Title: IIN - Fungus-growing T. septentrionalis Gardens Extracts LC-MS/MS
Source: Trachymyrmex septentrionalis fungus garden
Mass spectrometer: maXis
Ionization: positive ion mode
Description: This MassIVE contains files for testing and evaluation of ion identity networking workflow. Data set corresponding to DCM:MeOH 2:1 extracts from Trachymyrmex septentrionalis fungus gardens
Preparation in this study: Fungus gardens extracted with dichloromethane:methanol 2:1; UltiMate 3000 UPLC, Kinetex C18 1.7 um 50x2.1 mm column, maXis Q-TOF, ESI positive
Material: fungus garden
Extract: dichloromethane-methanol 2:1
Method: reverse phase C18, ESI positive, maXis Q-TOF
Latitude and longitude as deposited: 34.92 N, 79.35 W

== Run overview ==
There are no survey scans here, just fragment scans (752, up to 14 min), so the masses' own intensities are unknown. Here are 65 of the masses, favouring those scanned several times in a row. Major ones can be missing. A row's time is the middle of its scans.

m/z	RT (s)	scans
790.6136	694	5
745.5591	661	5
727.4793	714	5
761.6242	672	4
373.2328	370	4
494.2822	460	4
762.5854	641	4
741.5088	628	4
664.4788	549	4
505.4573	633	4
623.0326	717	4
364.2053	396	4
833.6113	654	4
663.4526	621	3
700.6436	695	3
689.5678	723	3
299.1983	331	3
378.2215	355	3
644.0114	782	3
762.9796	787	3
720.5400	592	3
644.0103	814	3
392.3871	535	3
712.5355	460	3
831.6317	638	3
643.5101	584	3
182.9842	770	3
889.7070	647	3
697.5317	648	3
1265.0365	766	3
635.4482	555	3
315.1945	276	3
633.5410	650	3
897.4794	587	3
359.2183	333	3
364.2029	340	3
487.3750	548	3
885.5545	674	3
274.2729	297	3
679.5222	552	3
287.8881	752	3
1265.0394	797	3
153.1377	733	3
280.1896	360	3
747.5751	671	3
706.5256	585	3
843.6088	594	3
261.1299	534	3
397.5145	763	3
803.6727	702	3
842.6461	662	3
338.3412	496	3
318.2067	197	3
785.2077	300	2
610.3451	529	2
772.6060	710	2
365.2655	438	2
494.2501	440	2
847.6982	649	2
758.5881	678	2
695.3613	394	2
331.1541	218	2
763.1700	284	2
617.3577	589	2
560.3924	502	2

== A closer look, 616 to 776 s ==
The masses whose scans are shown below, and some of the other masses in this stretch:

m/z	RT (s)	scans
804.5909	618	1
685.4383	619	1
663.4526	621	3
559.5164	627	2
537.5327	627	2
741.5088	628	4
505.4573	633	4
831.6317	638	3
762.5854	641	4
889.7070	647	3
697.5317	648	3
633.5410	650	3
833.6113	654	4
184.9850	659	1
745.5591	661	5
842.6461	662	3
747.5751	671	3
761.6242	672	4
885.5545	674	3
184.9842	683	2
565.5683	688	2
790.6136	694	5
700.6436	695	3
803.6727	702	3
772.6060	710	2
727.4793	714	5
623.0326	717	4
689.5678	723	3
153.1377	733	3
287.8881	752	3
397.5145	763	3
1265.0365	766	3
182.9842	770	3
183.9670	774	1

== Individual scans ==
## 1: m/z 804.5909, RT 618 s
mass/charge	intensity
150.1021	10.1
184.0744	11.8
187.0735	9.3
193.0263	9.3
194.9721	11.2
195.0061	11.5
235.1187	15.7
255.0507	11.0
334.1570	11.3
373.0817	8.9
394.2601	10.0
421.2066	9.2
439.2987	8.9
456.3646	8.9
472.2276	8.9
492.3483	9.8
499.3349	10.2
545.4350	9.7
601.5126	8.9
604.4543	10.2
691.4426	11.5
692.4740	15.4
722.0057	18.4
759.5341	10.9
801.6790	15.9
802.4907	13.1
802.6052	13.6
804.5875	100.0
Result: Precursor ion composition C47H83NO7P+; no structure assigned.
Assigned peaks:
804.5875 precursor
759.5341 C45H76O7P+ (C2H7N lost)
545.4350 C31H62O5P+
499.3349 C31H48O3P+
492.3483 C25H51NO6P+
193.0263 C6H10O5P+
187.0735 C5H16O5P+

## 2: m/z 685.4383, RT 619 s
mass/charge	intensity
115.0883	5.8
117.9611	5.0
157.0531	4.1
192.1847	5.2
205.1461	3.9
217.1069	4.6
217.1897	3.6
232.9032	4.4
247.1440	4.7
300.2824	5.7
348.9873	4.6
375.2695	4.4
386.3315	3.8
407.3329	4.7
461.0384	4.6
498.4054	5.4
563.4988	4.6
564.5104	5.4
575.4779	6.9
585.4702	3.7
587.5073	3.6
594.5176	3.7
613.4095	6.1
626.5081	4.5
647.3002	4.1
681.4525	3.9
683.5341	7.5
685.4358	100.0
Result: The ion is C42H63NaO4P+. This ion alone may not settle the call.

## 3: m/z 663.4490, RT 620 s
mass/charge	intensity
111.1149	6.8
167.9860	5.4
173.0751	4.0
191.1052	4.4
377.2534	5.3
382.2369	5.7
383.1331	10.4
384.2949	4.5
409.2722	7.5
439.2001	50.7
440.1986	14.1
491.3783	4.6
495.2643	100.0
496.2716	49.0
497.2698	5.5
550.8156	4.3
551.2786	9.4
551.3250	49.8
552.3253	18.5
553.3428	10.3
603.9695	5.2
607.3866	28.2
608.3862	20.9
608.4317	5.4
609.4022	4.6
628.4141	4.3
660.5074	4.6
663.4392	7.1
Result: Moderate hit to Tris(2,4-di-tert-butylphenyl)phosphate, CC(C)(C)c1ccc(OP(=O)(Oc2ccc(C(C)(C)C)cc2C(C)(C)C)Oc2ccc(C(C)(C)C)cc2C(C)(C)C)c(C(C)(C)C)c1; C42H63O4P as [M+H]+. The formula is firmer than the structure.
Assigned peaks:
609.4022 C38H58O4P+ (C4H6 lost)
607.3866 C38H56O4P+ (C4H8 lost)
551.3250 C34H48O4P+
495.2643 C30H40O4P+
439.2001 C26H32O4P+

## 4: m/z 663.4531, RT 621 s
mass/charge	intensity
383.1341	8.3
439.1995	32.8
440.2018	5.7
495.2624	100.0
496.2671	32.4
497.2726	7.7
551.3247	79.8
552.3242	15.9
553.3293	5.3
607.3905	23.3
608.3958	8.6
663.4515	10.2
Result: The ion is C42H64O4P+. Confidence 0.95. Class: Organic phosphoric acids and derivatives.
Assigned peaks:
663.4515 precursor
607.3905 C38H56O4P+ (C4H8 lost)
551.3247 C34H48O4P+
495.2624 C30H40O4P+
439.1995 C26H32O4P+

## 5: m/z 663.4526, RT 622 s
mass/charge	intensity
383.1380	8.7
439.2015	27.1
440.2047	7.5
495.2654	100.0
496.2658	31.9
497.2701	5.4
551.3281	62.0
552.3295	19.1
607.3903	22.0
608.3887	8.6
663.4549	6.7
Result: C42H63O4P, seen as [M+H]+. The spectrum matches Tris(2,4-di-tert-butylphenyl)phosphate, CC(C)(C)c1ccc(OP(=O)(Oc2ccc(C(C)(C)C)cc2C(C)(C)C)Oc2ccc(C(C)(C)C)cc2C(C)(C)C)c(C(C)(C)C)c1 (MSI level 2). Compound class: Organic acids and derivatives > Organic phosphoric acids and derivatives.
Assigned peaks:
663.4549 precursor
607.3903 C38H56O4P+ (C4H8 lost)
551.3281 C34H48O4P+
495.2654 C30H40O4P+
439.2015 C26H32O4P+
383.1380 C22H24O4P+

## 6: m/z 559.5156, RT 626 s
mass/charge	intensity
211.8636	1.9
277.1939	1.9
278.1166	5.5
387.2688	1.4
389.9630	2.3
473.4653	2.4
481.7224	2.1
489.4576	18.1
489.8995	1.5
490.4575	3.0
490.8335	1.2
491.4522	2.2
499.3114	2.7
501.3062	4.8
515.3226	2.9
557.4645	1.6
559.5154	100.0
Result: Tentative composition C34H68N2NaO2+. This ion alone may not settle the call.

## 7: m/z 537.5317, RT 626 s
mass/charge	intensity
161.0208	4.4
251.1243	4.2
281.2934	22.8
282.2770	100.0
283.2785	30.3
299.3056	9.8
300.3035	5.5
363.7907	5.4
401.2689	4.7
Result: [M+H]+ of C34H68N2O2; a weak lead is N-[2-(hexadecanoylamino)ethyl]hexadecanamide, CCCCCCCCCCCCCCCC(=O)NCCNC(=O)CCCCCCCCCCCCCCC or something close to it. Confidence 0.64. Class: Fatty Acyls. This scan alone may not settle the call.
Assigned peaks:
299.3056 C18H39N2O+
282.2770 C18H36NO+
281.2934 C18H37N2+

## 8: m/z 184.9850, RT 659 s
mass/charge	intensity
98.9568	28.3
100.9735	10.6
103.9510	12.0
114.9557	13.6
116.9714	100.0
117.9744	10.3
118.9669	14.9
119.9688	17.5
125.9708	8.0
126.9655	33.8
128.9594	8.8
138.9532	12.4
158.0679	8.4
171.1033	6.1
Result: Likely inorganic or metal-containing ion. Confidence 0.80.

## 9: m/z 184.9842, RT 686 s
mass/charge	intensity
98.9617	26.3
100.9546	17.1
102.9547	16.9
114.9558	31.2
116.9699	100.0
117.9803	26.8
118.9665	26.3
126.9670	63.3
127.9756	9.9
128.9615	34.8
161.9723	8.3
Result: Likely inorganic or metal-containing ion. Confidence 0.80.

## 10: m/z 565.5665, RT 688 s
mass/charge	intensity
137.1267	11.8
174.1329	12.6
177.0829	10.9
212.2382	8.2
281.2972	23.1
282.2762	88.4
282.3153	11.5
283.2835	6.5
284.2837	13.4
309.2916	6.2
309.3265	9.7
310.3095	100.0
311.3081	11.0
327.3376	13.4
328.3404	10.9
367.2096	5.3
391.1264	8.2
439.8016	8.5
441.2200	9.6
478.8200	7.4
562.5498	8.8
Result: [M+H]+ of C36H72N2O2; a weak lead is N-[2-(hexadecanoylamino)ethyl]octadecanamide, CCCCCCCCCCCCCCCCCC(=O)NCCNC(=O)CCCCCCCCCCCCCCC or something close to it. This scan alone may not settle the call. Confidence 0.69.
Assigned peaks:
327.3376 C20H43N2O+
311.3081 C19H39N2O+
310.3095 C20H40NO+
309.3265 C20H41N2+
309.2916 C19H37N2O+
282.3153 C19H40N+
281.2972 C18H37N2+
212.2382 C14H30N+

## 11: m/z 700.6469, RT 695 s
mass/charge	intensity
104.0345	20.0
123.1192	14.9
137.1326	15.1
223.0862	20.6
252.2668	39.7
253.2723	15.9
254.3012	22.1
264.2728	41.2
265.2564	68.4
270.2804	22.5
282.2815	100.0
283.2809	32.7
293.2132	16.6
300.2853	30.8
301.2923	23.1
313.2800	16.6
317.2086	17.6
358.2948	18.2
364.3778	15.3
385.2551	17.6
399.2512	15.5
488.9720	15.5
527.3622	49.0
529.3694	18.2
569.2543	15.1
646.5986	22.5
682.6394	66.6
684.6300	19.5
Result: The ion is C42H86NO6+. Much of the strong signal is not assigned to this ion.

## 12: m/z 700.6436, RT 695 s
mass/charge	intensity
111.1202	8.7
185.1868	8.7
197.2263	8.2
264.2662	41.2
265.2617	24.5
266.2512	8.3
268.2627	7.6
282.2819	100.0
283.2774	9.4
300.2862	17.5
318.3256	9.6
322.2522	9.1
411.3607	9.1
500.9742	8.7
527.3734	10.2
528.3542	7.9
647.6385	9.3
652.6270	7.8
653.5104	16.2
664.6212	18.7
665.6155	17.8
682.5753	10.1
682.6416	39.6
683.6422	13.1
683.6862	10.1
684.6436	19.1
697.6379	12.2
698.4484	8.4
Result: The ion is C42H86NO6+.

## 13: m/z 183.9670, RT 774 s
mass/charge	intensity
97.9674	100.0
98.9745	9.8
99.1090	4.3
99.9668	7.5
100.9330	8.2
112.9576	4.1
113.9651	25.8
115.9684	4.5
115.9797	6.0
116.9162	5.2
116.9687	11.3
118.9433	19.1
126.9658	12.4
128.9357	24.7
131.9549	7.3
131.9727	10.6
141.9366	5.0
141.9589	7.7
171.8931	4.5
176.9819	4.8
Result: Likely inorganic or metal-containing ion. Confidence 0.80.

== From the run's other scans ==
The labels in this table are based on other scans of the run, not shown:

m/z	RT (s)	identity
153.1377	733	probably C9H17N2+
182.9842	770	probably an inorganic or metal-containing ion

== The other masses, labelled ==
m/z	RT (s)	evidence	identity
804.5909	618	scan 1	C47H83NO7P+
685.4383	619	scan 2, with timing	probably [M+Na]+ of the molecule that gives 663.4526 (putatively Tris(2,4-di-tert-butylphenyl)phosphate), usually a lab contaminant
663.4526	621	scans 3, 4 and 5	putatively Tris(2,4-di-tert-butylphenyl)phosphate, C42H63O4P [M+H]+, usually a lab contaminant
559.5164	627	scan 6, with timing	probably [M+Na]+ of the molecule that gives 537.5327 (tentatively N-[2-(hexadecanoylamino)ethyl]hexadecanamide or an isomer), usually a lab contaminant
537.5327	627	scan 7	tentatively N-[2-(hexadecanoylamino)ethyl]hexadecanamide or an isomer, C34H68N2O2 [M+H]+, usually a lab contaminant
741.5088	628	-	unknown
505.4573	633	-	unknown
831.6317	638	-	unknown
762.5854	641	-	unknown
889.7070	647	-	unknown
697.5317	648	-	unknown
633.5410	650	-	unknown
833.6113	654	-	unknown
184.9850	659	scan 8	probably an inorganic or metal-containing ion
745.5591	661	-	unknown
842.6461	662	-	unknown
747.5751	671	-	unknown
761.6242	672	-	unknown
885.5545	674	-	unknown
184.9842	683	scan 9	probably an inorganic or metal-containing ion
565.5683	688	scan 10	tentatively N-[2-(hexadecanoylamino)ethyl]octadecanamide or an isomer, C36H72N2O2 [M+H]+, usually a lab contaminant
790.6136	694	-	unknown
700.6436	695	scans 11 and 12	probably C42H86NO6+ (the spectrum may be mixed)
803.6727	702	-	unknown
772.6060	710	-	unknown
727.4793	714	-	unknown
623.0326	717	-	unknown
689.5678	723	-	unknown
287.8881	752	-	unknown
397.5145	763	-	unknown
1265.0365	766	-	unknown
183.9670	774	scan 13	probably an inorganic or metal-containing ion

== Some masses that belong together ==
- At 621 s, 2 masses probably come from one molecule, putatively Tris(2,4-di-tert-butylphenyl)phosphate (C42H63O4P), usually a lab contaminant: 663.4526 [M+H]+ and 685.4383 [M+Na]+.
- At 627 s, 2 masses probably come from one molecule, tentatively N-[2-(hexadecanoylamino)ethyl]hexadecanamide or an isomer (C34H68N2O2), usually a lab contaminant: 537.5327 [M+H]+ and 559.5164 [M+Na]+.